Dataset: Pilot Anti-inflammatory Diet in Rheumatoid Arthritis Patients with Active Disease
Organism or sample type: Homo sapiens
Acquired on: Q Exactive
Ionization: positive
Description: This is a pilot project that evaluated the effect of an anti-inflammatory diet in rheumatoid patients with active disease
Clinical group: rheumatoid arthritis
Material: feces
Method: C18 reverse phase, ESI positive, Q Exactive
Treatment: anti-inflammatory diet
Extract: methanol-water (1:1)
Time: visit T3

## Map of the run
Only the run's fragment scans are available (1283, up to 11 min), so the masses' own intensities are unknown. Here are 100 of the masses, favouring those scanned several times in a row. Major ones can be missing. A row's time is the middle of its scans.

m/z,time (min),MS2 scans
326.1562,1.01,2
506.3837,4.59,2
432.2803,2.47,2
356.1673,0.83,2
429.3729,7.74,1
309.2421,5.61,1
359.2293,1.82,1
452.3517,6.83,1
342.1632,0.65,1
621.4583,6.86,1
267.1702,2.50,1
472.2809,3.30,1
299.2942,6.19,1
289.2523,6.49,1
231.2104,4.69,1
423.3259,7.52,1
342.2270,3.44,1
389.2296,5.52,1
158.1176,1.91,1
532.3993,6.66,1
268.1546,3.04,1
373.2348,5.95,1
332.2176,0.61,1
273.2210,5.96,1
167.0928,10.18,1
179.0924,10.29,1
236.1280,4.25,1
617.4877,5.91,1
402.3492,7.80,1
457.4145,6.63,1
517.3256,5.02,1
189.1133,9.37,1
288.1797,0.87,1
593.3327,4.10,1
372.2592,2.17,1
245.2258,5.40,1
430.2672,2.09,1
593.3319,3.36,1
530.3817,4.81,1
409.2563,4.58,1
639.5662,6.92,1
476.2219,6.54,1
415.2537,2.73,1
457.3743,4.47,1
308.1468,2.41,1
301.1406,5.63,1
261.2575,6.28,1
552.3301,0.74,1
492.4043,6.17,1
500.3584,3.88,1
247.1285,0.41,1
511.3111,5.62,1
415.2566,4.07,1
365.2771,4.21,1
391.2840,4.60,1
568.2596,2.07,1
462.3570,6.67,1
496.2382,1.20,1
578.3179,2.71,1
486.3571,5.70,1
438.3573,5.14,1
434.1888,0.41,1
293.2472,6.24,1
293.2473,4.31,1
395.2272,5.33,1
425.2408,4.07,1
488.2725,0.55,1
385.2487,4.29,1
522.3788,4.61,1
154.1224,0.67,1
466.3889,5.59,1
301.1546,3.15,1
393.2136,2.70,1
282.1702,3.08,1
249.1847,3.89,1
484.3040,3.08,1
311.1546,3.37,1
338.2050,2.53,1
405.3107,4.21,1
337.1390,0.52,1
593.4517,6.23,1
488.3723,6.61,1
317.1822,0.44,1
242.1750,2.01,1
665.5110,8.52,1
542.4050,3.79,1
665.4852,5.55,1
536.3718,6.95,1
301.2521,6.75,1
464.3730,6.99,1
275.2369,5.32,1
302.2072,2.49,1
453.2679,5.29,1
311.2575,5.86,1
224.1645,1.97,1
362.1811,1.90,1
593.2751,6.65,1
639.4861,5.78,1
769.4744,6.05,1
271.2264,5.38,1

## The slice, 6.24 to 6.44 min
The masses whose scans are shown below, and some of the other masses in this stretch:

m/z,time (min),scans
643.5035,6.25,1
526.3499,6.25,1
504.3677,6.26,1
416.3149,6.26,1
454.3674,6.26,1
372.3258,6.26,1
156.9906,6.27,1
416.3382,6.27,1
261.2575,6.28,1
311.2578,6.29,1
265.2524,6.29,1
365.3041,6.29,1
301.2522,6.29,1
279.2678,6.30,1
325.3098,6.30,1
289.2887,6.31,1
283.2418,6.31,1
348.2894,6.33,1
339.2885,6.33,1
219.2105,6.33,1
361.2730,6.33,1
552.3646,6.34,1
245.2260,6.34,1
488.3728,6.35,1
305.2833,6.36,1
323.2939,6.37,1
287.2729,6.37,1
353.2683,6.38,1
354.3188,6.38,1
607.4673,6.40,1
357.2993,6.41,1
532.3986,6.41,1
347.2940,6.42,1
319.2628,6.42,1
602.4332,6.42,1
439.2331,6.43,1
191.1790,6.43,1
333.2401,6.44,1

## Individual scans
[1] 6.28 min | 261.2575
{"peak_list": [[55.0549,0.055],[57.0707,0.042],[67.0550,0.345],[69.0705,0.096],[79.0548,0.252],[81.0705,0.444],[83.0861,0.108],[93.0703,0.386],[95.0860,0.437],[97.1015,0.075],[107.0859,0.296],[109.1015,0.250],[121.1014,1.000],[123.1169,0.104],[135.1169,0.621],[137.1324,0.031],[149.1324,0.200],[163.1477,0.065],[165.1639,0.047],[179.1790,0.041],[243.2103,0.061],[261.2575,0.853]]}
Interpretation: Ion formula C19H33+; adduct and structure open. (p = 1.00).
Peak formulas, by exact mass:
  55.0549: C4H7+
  57.0707: C4H9+
  67.0550: C5H7+
  69.0705: C5H9+
  79.0548: C6H7+
  81.0705: C6H9+
  83.0861: C6H11+
  93.0703: C7H9+
  95.0860: C7H11+
  97.1015: C7H13+
  107.0859: C8H11+
  109.1015: C8H13+
  121.1014: C9H13+
  123.1169: C9H15+
  135.1169: C10H15+
  149.1324: C11H17+
  163.1477: C12H19+ (loss of C7H14)
  165.1639: C12H21+ (loss of C7H12)
  179.1790: C13H23+ (loss of C6H10)
  261.2575: C19H33+ (precursor)

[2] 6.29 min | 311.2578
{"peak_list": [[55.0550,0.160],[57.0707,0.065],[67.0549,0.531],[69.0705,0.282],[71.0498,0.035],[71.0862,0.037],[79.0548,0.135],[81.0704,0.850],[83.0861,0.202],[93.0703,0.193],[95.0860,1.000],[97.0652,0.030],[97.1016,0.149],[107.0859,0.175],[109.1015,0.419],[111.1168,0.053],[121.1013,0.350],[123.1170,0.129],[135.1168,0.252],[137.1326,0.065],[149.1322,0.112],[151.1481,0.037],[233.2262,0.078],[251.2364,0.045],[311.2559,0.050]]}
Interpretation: Ion formula C19H35O3+; adduct and structure open. (p = 1.00).
Peak formulas, by exact mass:
  55.0550: C4H7+
  57.0707: C4H9+
  67.0549: C5H7+
  69.0705: C5H9+
  79.0548: C6H7+
  81.0704: C6H9+
  83.0861: C6H11+
  93.0703: C7H9+
  95.0860: C7H11+
  97.1016: C7H13+
  107.0859: C8H11+
  109.1015: C8H13+
  111.1168: C8H15+
  121.1013: C9H13+
  123.1170: C9H15+
  135.1168: C10H15+
  137.1326: C10H17+
  149.1322: C11H17+
  233.2262: C17H29+ (loss of C2H6O3)
  251.2364: C17H31O+ (loss of C2H4O2)
  311.2559: C19H35O3+ (precursor)

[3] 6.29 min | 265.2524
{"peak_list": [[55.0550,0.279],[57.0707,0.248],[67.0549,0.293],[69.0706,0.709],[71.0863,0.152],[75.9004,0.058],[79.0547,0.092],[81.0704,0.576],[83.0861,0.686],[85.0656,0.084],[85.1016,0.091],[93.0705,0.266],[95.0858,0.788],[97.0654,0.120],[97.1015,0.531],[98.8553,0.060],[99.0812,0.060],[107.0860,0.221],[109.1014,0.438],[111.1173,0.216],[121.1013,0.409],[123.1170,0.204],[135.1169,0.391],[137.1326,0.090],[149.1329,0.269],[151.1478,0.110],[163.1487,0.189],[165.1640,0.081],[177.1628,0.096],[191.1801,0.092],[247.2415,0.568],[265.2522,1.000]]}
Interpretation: Ion C18H33O+, likely [M+H-H2O]+ of C18H34O2; structure open. (p = 0.93).
Peak formulas, by exact mass:
  55.0550: C4H7+
  57.0707: C4H9+
  67.0549: C5H7+
  69.0706: C5H9+
  71.0863: C5H11+
  79.0547: C6H7+
  81.0704: C6H9+
  83.0861: C6H11+
  85.0656: C5H9O+
  85.1016: C6H13+
  93.0705: C7H9+
  95.0858: C7H11+
  97.0654: C6H9O+
  97.1015: C7H13+
  99.0812: C6H11O+
  107.0860: C8H11+
  109.1014: C8H13+
  111.1173: C8H15+
  121.1013: C9H13+
  123.1170: C9H15+
  135.1169: C10H15+
  137.1326: C10H17+
  149.1329: C11H17+
  151.1478: C11H19+
  163.1487: C12H19+
  165.1640: C12H21+
  191.1801: C14H23+ (loss of C4H10O)
  247.2415: C18H31+ (loss of H2O)
  265.2522: C18H33O+ (precursor)

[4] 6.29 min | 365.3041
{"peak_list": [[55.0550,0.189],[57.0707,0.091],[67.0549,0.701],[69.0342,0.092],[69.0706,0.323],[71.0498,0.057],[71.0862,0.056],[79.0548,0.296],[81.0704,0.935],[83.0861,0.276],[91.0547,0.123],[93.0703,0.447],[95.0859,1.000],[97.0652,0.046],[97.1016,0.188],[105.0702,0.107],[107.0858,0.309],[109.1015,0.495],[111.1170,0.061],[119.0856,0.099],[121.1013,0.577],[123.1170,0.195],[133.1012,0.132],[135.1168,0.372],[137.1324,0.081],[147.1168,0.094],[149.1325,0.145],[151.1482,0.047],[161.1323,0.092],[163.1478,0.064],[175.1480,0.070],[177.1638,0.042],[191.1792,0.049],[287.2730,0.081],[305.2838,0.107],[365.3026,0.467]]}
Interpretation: Ion formula C23H41O3+; adduct and structure open. (p = 1.00).
Peak formulas, by exact mass:
  55.0550: C4H7+
  57.0707: C4H9+
  67.0549: C5H7+
  69.0342: C4H5O+
  69.0706: C5H9+
  71.0498: C4H7O+
  71.0862: C5H11+
  79.0548: C6H7+
  81.0704: C6H9+
  83.0861: C6H11+
  91.0547: C7H7+
  93.0703: C7H9+
  95.0859: C7H11+
  97.0652: C6H9O+
  97.1016: C7H13+
  105.0702: C8H9+
  107.0858: C8H11+
  109.1015: C8H13+
  111.1170: C8H15+
  119.0856: C9H11+
  121.1013: C9H13+
  123.1170: C9H15+
  133.1012: C10H13+
  135.1168: C10H15+
  137.1324: C10H17+
  147.1168: C11H15+
  149.1325: C11H17+
  151.1482: C11H19+
  161.1323: C12H17+
  163.1478: C12H19+
  175.1480: C13H19+
  177.1638: C13H21+
  191.1792: C14H23+
  287.2730: C21H35+ (loss of C2H6O3)
  305.2838: C21H37O+ (loss of C2H4O2)
  365.3026: C23H41O3+ (precursor)

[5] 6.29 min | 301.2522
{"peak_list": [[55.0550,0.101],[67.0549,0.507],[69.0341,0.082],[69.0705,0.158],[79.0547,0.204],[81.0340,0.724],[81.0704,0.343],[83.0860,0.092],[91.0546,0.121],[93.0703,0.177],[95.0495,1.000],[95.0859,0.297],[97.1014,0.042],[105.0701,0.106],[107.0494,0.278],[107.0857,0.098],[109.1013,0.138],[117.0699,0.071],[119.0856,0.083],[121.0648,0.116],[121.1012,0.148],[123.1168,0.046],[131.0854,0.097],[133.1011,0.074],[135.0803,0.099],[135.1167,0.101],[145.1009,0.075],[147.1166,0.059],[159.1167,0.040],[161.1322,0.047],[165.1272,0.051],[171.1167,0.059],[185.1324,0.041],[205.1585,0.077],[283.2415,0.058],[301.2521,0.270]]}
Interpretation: Ion formula C21H33O+; adduct and structure open. (p = 0.99).
Peak formulas, by exact mass:
  55.0550: C4H7+
  67.0549: C5H7+
  69.0341: C4H5O+
  69.0705: C5H9+
  79.0547: C6H7+
  81.0340: C5H5O+
  81.0704: C6H9+
  83.0860: C6H11+
  91.0546: C7H7+
  93.0703: C7H9+
  95.0495: C6H7O+
  95.0859: C7H11+
  97.1014: C7H13+
  105.0701: C8H9+
  107.0494: C7H7O+
  107.0857: C8H11+
  109.1013: C8H13+
  117.0699: C9H9+
  119.0856: C9H11+
  121.0648: C8H9O+
  121.1012: C9H13+
  123.1168: C9H15+
  131.0854: C10H11+
  133.1011: C10H13+
  135.0803: C9H11O+
  135.1167: C10H15+
  145.1009: C11H13+
  147.1166: C11H15+
  159.1167: C12H15+
  161.1322: C12H17+
  165.1272: C11H17O+
  171.1167: C13H15+
  185.1324: C14H17+
  205.1585: C14H21O+ (loss of C7H12)
  283.2415: C21H31+ (loss of H2O)
  301.2521: C21H33O+ (precursor)

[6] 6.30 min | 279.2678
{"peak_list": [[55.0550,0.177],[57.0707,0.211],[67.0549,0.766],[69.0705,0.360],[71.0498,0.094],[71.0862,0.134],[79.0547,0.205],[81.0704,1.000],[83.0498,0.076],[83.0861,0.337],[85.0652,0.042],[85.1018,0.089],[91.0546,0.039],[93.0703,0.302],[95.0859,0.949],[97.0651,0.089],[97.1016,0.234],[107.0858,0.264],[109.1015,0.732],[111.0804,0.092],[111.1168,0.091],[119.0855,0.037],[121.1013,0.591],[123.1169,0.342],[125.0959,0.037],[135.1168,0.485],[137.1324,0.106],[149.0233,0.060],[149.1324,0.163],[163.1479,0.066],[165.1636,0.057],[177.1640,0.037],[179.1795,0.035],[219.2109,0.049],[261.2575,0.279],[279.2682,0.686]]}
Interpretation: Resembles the [M+H-H2O]+ spectrum of FA 18:1 (m/z 265.2526); the precursor differs by +CH2. Ion formula C19H35O+. Likely change: one more CH2 (methylated form or homolog).
Peak formulas, by exact mass:
  55.0550: C4H7+
  57.0707: C4H9+
  67.0549: C5H7+
  69.0705: C5H9+
  71.0498: C4H7O+
  71.0862: C5H11+
  79.0547: C6H7+
  81.0704: C6H9+
  83.0498: C5H7O+
  83.0861: C6H11+
  85.0652: C5H9O+
  85.1018: C6H13+
  91.0546: C7H7+
  93.0703: C7H9+
  95.0859: C7H11+
  97.0651: C6H9O+
  97.1016: C7H13+
  107.0858: C8H11+
  109.1015: C8H13+
  111.0804: C7H11O+
  111.1168: C8H15+
  121.1013: C9H13+
  123.1169: C9H15+
  125.0959: C8H13O+
  135.1168: C10H15+
  137.1324: C10H17+
  149.1324: C11H17+
  163.1479: C12H19+
  165.1636: C12H21+
  177.1640: C13H21+
  179.1795: C13H23+
  219.2109: C16H27+ (loss of C3H8O)
  261.2575: C19H33+ (loss of H2O)
  279.2682: C19H35O+ (precursor)

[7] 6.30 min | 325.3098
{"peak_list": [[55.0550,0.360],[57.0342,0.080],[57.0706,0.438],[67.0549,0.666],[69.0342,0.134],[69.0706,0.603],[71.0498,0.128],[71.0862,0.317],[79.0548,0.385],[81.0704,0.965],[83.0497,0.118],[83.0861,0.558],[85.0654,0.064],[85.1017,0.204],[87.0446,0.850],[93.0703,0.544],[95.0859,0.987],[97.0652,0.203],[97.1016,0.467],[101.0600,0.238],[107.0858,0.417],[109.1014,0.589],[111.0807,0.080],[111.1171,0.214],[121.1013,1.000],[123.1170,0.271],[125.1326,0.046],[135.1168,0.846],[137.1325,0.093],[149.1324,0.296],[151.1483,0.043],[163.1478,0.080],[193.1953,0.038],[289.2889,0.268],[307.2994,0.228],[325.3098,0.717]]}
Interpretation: Tentatively the lipid FA 21:1 (C21H40O2, [M+H]+). (p = 0.68).
Peak formulas, by exact mass:
  55.0550: C4H7+
  57.0342: C3H5O+
  57.0706: C4H9+
  67.0549: C5H7+
  69.0342: C4H5O+
  69.0706: C5H9+
  71.0498: C4H7O+
  71.0862: C5H11+
  79.0548: C6H7+
  81.0704: C6H9+
  83.0497: C5H7O+
  83.0861: C6H11+
  85.0654: C5H9O+
  85.1017: C6H13+
  87.0446: C4H7O2+
  93.0703: C7H9+
  95.0859: C7H11+
  97.0652: C6H9O+
  97.1016: C7H13+
  101.0600: C5H9O2+
  107.0858: C8H11+
  109.1014: C8H13+
  111.0807: C7H11O+
  111.1171: C8H15+
  121.1013: C9H13+
  123.1170: C9H15+
  125.1326: C9H17+
  135.1168: C10H15+
  137.1325: C10H17+
  149.1324: C11H17+
  151.1483: C11H19+
  163.1478: C12H19+
  289.2889: C21H37+ (loss of 2 H2O)
  307.2994: C21H39O+ (loss of H2O)
  325.3098: C21H41O2+ (precursor)

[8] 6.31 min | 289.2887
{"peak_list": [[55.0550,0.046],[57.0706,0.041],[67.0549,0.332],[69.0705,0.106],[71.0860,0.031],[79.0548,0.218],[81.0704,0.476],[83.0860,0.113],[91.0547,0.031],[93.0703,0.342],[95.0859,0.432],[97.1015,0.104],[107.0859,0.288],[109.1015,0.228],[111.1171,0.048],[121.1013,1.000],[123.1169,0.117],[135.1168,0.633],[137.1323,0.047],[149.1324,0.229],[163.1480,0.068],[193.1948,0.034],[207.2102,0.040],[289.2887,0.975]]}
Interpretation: Comes out with scan 7, and the two masses fit one molecule, C21H40O2, as [M+H]+ there and [M+H-2H2O]+ here. So this ion is probably C21H37+.
Peak formulas, by exact mass:
  55.0550: C4H7+
  57.0706: C4H9+
  67.0549: C5H7+
  69.0705: C5H9+
  79.0548: C6H7+
  81.0704: C6H9+
  83.0860: C6H11+
  93.0703: C7H9+
  95.0859: C7H11+
  97.1015: C7H13+
  107.0859: C8H11+
  109.1015: C8H13+
  111.1171: C8H15+
  121.1013: C9H13+
  123.1169: C9H15+
  135.1168: C10H15+
  137.1323: C10H17+
  149.1324: C11H17+
  163.1480: C12H19+
  207.2102: C15H27+ (loss of C6H10)
  289.2887: C21H37+ (precursor)

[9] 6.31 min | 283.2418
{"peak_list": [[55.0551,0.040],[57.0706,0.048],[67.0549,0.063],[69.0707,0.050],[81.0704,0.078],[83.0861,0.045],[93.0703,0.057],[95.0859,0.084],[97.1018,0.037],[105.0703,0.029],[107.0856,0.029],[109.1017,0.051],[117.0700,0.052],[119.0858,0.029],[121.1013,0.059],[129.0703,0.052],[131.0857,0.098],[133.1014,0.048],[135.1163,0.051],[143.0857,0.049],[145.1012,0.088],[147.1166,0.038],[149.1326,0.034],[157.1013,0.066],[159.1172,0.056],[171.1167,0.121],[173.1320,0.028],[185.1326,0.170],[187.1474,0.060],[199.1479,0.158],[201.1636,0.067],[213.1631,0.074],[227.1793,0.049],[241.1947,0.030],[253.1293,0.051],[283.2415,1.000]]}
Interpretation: Ion formula C21H31+; adduct and structure open. (p = 0.99).
Peak formulas, by exact mass:
  55.0551: C4H7+
  57.0706: C4H9+
  67.0549: C5H7+
  69.0707: C5H9+
  81.0704: C6H9+
  83.0861: C6H11+
  93.0703: C7H9+
  95.0859: C7H11+
  97.1018: C7H13+
  105.0703: C8H9+
  107.0856: C8H11+
  109.1017: C8H13+
  117.0700: C9H9+
  119.0858: C9H11+
  121.1013: C9H13+
  129.0703: C10H9+
  131.0857: C10H11+
  133.1014: C10H13+
  135.1163: C10H15+
  143.0857: C11H11+
  145.1012: C11H13+
  147.1166: C11H15+
  149.1326: C11H17+
  157.1013: C12H13+
  159.1172: C12H15+
  171.1167: C13H15+
  173.1320: C13H17+
  185.1326: C14H17+ (loss of C7H14)
  199.1479: C15H19+ (loss of C6H12)
  201.1636: C15H21+ (loss of C6H10)
  213.1631: C16H21+ (loss of C5H10)
  227.1793: C17H23+ (loss of C4H8)
  241.1947: C18H25+ (loss of C3H6)
  283.2415: C21H31+ (precursor)

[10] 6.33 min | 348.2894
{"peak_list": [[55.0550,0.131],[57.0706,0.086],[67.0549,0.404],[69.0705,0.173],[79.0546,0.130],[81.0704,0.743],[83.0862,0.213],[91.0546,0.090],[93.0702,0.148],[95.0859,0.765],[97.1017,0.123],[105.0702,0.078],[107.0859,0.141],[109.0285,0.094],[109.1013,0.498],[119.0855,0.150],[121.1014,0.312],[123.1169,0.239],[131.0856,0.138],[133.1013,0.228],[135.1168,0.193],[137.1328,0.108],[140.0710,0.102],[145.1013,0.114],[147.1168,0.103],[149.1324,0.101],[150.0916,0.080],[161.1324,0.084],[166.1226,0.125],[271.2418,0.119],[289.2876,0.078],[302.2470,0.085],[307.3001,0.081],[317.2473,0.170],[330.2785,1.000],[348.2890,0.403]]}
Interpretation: Level 3: related to the [M+H]+ ion of rosiptor, C=C1CCC2C(CN)C(C3(C)CCC(O)CC3CO)CCC12C, with +C2H2 (+26.0157 Da). Likely C22H37NO2, observed as [M+H]+. The link is tentative.
Peak formulas, by exact mass:
  55.0550: C4H7+
  67.0549: C5H7+
  69.0705: C5H9+
  79.0546: C6H7+
  81.0704: C6H9+
  83.0862: C6H11+
  91.0546: C7H7+
  93.0702: C7H9+
  95.0859: C7H11+
  97.1017: C7H13+
  105.0702: C8H9+
  107.0859: C8H11+
  109.1013: C8H13+
  119.0855: C9H11+
  121.1014: C9H13+
  123.1169: C9H15+
  131.0856: C10H11+
  133.1013: C10H13+
  135.1168: C10H15+
  145.1013: C11H13+
  147.1168: C11H15+
  149.1324: C11H17+
  161.1324: C12H17+
  330.2785: C22H36NO+ (loss of H2O)
  348.2890: C22H38NO2+ (precursor)

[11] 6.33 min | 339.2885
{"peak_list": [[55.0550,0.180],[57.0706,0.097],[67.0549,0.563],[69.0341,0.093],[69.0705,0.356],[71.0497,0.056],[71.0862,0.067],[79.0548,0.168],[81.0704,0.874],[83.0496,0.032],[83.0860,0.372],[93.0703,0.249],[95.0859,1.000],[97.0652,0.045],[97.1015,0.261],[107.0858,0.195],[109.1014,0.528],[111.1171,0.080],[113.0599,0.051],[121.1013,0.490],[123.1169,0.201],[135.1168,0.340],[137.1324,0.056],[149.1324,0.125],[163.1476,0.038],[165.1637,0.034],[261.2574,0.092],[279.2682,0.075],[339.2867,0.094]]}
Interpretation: Ion C21H39O3+, likely [M+H-H2O]+ of C21H40O4; structure open. (p = 0.96).
Peak formulas, by exact mass:
  55.0550: C4H7+
  57.0706: C4H9+
  67.0549: C5H7+
  69.0341: C4H5O+
  69.0705: C5H9+
  71.0497: C4H7O+
  71.0862: C5H11+
  79.0548: C6H7+
  81.0704: C6H9+
  83.0860: C6H11+
  93.0703: C7H9+
  95.0859: C7H11+
  97.0652: C6H9O+
  97.1015: C7H13+
  107.0858: C8H11+
  109.1014: C8H13+
  111.1171: C8H15+
  113.0599: C6H9O2+
  121.1013: C9H13+
  123.1169: C9H15+
  135.1168: C10H15+
  137.1324: C10H17+
  149.1324: C11H17+
  261.2574: C19H33+ (loss of C2H6O3)
  279.2682: C19H35O+ (loss of C2H4O2)
  339.2867: C21H39O3+ (precursor)

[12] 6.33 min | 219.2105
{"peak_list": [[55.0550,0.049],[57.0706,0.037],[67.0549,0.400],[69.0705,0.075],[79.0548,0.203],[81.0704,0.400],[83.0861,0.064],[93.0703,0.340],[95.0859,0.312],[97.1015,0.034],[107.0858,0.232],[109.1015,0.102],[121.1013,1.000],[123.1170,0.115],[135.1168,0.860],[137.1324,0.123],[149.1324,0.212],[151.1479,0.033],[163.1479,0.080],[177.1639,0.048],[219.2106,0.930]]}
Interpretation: Ion formula C16H27+; adduct and structure open. (p = 1.00).
Peak formulas, by exact mass:
  55.0550: C4H7+
  67.0549: C5H7+
  69.0705: C5H9+
  79.0548: C6H7+
  81.0704: C6H9+
  83.0861: C6H11+
  93.0703: C7H9+
  95.0859: C7H11+
  107.0858: C8H11+
  109.1015: C8H13+
  121.1013: C9H13+ (loss of C7H14)
  123.1170: C9H15+ (loss of C7H12)
  135.1168: C10H15+ (loss of C6H12)
  137.1324: C10H17+ (loss of C6H10)
  149.1324: C11H17+ (loss of C5H10)
  163.1479: C12H19+ (loss of C4H8)
  177.1639: C13H21+ (loss of C3H6)
  219.2106: C16H27+ (precursor)

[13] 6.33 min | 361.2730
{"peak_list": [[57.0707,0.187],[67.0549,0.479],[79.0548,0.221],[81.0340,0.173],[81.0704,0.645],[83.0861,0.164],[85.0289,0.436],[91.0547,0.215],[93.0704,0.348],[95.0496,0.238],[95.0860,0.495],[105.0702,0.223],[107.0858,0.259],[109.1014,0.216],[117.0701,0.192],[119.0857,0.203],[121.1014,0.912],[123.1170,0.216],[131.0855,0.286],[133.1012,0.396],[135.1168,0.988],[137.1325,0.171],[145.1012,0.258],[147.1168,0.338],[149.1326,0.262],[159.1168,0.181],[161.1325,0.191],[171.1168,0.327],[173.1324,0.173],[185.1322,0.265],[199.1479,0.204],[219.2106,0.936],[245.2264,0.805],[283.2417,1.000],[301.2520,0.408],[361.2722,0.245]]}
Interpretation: Ion formula C23H37O3+; adduct and structure open. (p = 1.00).
Peak formulas, by exact mass:
  57.0707: C4H9+
  67.0549: C5H7+
  79.0548: C6H7+
  81.0340: C5H5O+
  81.0704: C6H9+
  83.0861: C6H11+
  85.0289: C4H5O2+
  91.0547: C7H7+
  93.0704: C7H9+
  95.0496: C6H7O+
  95.0860: C7H11+
  105.0702: C8H9+
  107.0858: C8H11+
  109.1014: C8H13+
  117.0701: C9H9+
  119.0857: C9H11+
  121.1014: C9H13+
  123.1170: C9H15+
  131.0855: C10H11+
  133.1012: C10H13+
  135.1168: C10H15+
  137.1325: C10H17+
  145.1012: C11H13+
  147.1168: C11H15+
  149.1326: C11H17+
  159.1168: C12H15+
  161.1325: C12H17+
  171.1168: C13H15+
  173.1324: C13H17+
  185.1322: C14H17+
  199.1479: C15H19+
  219.2106: C16H27+
  245.2264: C18H29+
  283.2417: C21H31+ (loss of C2H6O3)
  301.2520: C21H33O+ (loss of C2H4O2)
  361.2722: C23H37O3+ (precursor)

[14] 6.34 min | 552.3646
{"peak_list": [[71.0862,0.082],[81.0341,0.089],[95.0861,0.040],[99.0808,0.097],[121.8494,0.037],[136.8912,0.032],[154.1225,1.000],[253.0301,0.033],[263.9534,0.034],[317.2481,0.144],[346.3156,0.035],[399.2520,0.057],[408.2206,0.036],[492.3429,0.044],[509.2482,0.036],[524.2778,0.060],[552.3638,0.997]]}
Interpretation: Small ions: 154.1225 C9H16NO+, 99.0808 C6H11O+, 81.0341 C5H5O+.

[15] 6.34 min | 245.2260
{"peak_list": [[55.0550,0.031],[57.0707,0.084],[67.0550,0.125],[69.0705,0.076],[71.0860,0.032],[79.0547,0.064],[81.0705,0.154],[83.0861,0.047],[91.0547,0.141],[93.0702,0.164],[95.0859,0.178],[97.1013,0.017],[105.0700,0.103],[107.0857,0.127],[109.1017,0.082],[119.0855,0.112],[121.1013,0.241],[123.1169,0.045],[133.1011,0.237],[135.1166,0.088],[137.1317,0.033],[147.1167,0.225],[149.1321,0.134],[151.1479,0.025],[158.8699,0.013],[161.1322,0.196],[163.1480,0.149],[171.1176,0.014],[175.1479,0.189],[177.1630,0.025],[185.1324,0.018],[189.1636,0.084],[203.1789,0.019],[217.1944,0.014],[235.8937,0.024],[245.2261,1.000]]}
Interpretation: Ion formula C18H29+; adduct and structure open. May be an in-source fragment. (p = 1.00).
Peak formulas, by exact mass:
  55.0550: C4H7+
  57.0707: C4H9+
  67.0550: C5H7+
  69.0705: C5H9+
  71.0860: C5H11+
  79.0547: C6H7+
  81.0705: C6H9+
  83.0861: C6H11+
  91.0547: C7H7+
  93.0702: C7H9+
  95.0859: C7H11+
  97.1013: C7H13+
  105.0700: C8H9+
  107.0857: C8H11+
  109.1017: C8H13+
  119.0855: C9H11+
  121.1013: C9H13+
  123.1169: C9H15+
  133.1011: C10H13+
  135.1166: C10H15+
  137.1317: C10H17+
  147.1167: C11H15+ (loss of C7H14)
  149.1321: C11H17+ (loss of C7H12)
  151.1479: C11H19+ (loss of C7H10)
  161.1322: C12H17+ (loss of C6H12)
  163.1480: C12H19+ (loss of C6H10)
  175.1479: C13H19+ (loss of C5H10)
  177.1630: C13H21+ (loss of C5H8)
  189.1636: C14H21+ (loss of C4H8)
  203.1789: C15H23+ (loss of C3H6)
  217.1944: C16H25+ (loss of C2H4)
  245.2261: C18H29+ (precursor)

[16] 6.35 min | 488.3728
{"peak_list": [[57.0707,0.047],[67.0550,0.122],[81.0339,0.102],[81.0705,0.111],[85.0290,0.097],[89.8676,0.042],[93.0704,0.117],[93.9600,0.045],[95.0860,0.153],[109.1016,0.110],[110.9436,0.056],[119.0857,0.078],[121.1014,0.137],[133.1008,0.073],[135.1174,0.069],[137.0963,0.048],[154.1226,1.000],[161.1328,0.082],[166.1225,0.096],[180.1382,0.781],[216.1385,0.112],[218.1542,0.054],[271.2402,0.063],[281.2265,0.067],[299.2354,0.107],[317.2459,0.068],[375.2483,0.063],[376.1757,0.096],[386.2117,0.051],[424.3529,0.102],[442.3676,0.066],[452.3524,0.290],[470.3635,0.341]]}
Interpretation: Ion formula C30H50NO4+; adduct and structure open. (p = 1.00).
Peak formulas, by exact mass:
  57.0707: C4H9+
  67.0550: C5H7+
  81.0339: C5H5O+
  81.0705: C6H9+
  85.0290: C4H5O2+
  93.0704: C7H9+
  95.0860: C7H11+
  109.1016: C8H13+
  119.0857: C9H11+
  121.1014: C9H13+
  133.1008: C10H13+
  135.1174: C10H15+
  137.0963: C9H13O+
  154.1226: C9H16NO+
  161.1328: C12H17+
  166.1225: C10H16NO+
  180.1382: C11H18NO+
  216.1385: C14H18NO+
  218.1542: C14H20NO+
  281.2265: C21H29+
  442.3676: C29H48NO2+ (loss of CH2O2)
  452.3524: C30H46NO2+ (loss of 2 H2O)
  470.3635: C30H48NO3+ (loss of H2O)

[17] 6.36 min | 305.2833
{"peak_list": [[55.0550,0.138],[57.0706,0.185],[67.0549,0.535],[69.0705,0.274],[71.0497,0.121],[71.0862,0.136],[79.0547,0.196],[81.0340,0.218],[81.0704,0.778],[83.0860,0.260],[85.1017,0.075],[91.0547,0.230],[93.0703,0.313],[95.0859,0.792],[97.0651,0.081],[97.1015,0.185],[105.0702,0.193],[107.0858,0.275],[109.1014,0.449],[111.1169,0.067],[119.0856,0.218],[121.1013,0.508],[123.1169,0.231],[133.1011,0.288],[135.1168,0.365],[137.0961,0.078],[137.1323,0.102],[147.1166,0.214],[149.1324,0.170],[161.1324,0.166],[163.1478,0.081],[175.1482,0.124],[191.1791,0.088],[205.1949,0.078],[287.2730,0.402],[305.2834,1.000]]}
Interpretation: Ion formula C21H37O+; adduct and structure open. (p = 1.00).
Peak formulas, by exact mass:
  55.0550: C4H7+
  57.0706: C4H9+
  67.0549: C5H7+
  69.0705: C5H9+
  71.0497: C4H7O+
  71.0862: C5H11+
  79.0547: C6H7+
  81.0340: C5H5O+
  81.0704: C6H9+
  83.0860: C6H11+
  85.1017: C6H13+
  91.0547: C7H7+
  93.0703: C7H9+
  95.0859: C7H11+
  97.0651: C6H9O+
  97.1015: C7H13+
  105.0702: C8H9+
  107.0858: C8H11+
  109.1014: C8H13+
  111.1169: C8H15+
  119.0856: C9H11+
  121.1013: C9H13+
  123.1169: C9H15+
  133.1011: C10H13+
  135.1168: C10H15+
  137.0961: C9H13O+
  137.1323: C10H17+
  147.1166: C11H15+
  149.1324: C11H17+
  161.1324: C12H17+
  163.1478: C12H19+
  175.1482: C13H19+
  191.1791: C14H23+
  205.1949: C15H25+
  287.2730: C21H35+ (loss of H2O)
  305.2834: C21H37O+ (precursor)

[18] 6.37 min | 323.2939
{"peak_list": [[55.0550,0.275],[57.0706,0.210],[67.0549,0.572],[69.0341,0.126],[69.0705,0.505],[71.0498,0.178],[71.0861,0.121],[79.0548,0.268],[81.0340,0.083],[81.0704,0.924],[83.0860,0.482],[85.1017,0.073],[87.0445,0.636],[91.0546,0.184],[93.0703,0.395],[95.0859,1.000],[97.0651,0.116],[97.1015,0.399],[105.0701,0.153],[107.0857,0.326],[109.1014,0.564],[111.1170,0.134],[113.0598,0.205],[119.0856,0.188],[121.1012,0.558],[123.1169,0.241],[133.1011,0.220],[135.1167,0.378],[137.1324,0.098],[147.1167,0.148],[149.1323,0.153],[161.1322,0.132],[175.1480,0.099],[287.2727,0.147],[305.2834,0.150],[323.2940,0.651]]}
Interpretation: Ion formula C21H39O2+; adduct and structure open. (p = 1.00). Likely class: Fatty Acyls.
Peak formulas, by exact mass:
  55.0550: C4H7+
  57.0706: C4H9+
  67.0549: C5H7+
  69.0341: C4H5O+
  69.0705: C5H9+
  71.0498: C4H7O+
  71.0861: C5H11+
  79.0548: C6H7+
  81.0340: C5H5O+
  81.0704: C6H9+
  83.0860: C6H11+
  85.1017: C6H13+
  87.0445: C4H7O2+
  91.0546: C7H7+
  93.0703: C7H9+
  95.0859: C7H11+
  97.0651: C6H9O+
  97.1015: C7H13+
  105.0701: C8H9+
  107.0857: C8H11+
  109.1014: C8H13+
  111.1170: C8H15+
  113.0598: C6H9O2+
  119.0856: C9H11+
  121.1012: C9H13+
  123.1169: C9H15+
  133.1011: C10H13+
  135.1167: C10H15+
  137.1324: C10H17+
  147.1167: C11H15+
  149.1323: C11H17+
  161.1322: C12H17+
  175.1480: C13H19+
  287.2727: C21H35+ (loss of 2 H2O)
  305.2834: C21H37O+ (loss of H2O)
  323.2940: C21H39O2+ (precursor)

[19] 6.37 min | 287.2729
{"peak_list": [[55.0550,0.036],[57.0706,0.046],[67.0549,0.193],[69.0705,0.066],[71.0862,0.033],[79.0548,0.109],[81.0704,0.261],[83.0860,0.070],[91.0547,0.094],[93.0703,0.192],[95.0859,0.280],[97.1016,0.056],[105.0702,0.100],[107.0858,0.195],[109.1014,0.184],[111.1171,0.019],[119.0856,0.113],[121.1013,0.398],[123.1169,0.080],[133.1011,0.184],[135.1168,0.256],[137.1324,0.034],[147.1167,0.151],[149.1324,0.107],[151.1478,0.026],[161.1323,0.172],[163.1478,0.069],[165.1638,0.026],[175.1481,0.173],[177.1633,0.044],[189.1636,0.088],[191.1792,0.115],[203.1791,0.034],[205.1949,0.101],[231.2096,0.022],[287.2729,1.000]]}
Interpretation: Ion formula C21H35+; adduct and structure open. (p = 0.99).
Peak formulas, by exact mass:
  55.0550: C4H7+
  57.0706: C4H9+
  67.0549: C5H7+
  69.0705: C5H9+
  71.0862: C5H11+
  79.0548: C6H7+
  81.0704: C6H9+
  83.0860: C6H11+
  91.0547: C7H7+
  93.0703: C7H9+
  95.0859: C7H11+
  97.1016: C7H13+
  105.0702: C8H9+
  107.0858: C8H11+
  109.1014: C8H13+
  111.1171: C8H15+
  119.0856: C9H11+
  121.1013: C9H13+
  123.1169: C9H15+
  133.1011: C10H13+
  135.1168: C10H15+
  137.1324: C10H17+
  147.1167: C11H15+
  149.1324: C11H17+
  151.1478: C11H19+
  161.1323: C12H17+
  163.1478: C12H19+
  165.1638: C12H21+
  175.1481: C13H19+
  177.1633: C13H21+
  189.1636: C14H21+ (loss of C7H14)
  191.1792: C14H23+ (loss of C7H12)
  203.1791: C15H23+ (loss of C6H12)
  205.1949: C15H25+ (loss of C6H10)
  287.2729: C21H35+ (precursor)

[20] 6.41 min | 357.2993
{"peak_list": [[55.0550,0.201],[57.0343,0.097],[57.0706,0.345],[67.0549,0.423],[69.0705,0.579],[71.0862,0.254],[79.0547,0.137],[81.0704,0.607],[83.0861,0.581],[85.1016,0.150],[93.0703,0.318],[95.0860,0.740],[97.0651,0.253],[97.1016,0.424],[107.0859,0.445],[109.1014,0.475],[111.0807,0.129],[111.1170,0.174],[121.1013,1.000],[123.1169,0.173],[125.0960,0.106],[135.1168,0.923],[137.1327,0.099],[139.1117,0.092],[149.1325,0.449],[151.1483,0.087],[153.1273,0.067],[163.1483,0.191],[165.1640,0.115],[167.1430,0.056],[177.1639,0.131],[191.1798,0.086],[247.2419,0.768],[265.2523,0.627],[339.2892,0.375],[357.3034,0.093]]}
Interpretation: Elutes with scan 11, and together they fit one molecule, C21H40O4, as [M+H-H2O]+ there and [M+H]+ here. Lipid MG 18:1 (C21H40O4, [M+H]+); chains and positions are not fixed. (p = 0.97).
Peak formulas, by exact mass:
  55.0550: C4H7+
  57.0343: C3H5O+
  57.0706: C4H9+
  67.0549: C5H7+
  69.0705: C5H9+
  71.0862: C5H11+
  79.0547: C6H7+
  81.0704: C6H9+
  83.0861: C6H11+
  85.1016: C6H13+
  93.0703: C7H9+
  95.0860: C7H11+
  97.0651: C6H9O+
  97.1016: C7H13+
  107.0859: C8H11+
  109.1014: C8H13+
  111.0807: C7H11O+
  111.1170: C8H15+
  121.1013: C9H13+
  123.1169: C9H15+
  125.0960: C8H13O+
  135.1168: C10H15+
  137.1327: C10H17+
  139.1117: C9H15O+
  149.1325: C11H17+
  151.1483: C11H19+
  153.1273: C10H17O+
  163.1483: C12H19+
  165.1640: C12H21+
  167.1430: C11H19O+
  177.1639: C13H21+
  191.1798: C14H23+
  247.2419: C18H31+
  265.2523: C18H33O+ (loss of C3H8O3)
  339.2892: C21H39O3+ (loss of H2O)
  357.3034: C21H41O4+ (precursor)

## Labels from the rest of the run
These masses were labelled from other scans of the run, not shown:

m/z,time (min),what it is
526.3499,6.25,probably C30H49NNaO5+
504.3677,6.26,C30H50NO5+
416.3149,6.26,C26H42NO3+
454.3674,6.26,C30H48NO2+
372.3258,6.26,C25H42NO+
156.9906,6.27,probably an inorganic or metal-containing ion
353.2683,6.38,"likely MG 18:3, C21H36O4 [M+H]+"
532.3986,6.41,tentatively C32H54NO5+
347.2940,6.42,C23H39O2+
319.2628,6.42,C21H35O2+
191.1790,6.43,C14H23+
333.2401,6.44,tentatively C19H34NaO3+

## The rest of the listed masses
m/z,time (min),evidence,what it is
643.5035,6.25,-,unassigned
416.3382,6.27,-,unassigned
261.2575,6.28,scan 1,C19H33+
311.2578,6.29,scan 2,C19H35O3+
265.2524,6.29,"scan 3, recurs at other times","probably C18H34O2 [M+H-H2O]+ (perhaps background, or a peak's tail)"
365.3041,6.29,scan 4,C23H41O3+
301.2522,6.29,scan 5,C21H33O+
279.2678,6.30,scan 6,C19H35O+
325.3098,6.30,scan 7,"tentatively FA 21:1, C21H40O2 [M+H]+"
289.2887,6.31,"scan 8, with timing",probably [M+H-2H2O]+ of the molecule that gives 325.3098 (tentatively FA 21:1)
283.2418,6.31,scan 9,C21H31+
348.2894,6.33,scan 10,probably C22H37NO2 [M+H]+
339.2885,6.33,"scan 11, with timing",probably [M+H-H2O]+ of the molecule that gives 357.2993 (MG 18:1)
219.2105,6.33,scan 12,C16H27+
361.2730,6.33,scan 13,C23H37O3+
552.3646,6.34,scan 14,unassigned
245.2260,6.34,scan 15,C18H29+
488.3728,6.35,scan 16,C30H50NO4+
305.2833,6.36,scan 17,C21H37O+
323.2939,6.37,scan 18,C21H39O2+
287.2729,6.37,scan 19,C21H35+
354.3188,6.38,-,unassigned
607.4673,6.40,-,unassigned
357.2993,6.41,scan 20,"MG 18:1, C21H40O4 [M+H]+"
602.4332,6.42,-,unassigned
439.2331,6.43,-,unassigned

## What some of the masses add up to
- At 6.30 min, 2 masses probably come from one molecule, tentatively FA 21:1 (C21H40O2): 325.3098 [M+H]+ and 289.2887 [M+H-2H2O]+.
- At 6.41 min, 2 masses probably come from one molecule, MG 18:1 (C21H40O4): 357.2993 [M+H]+ and 339.2885 [M+H-H2O]+.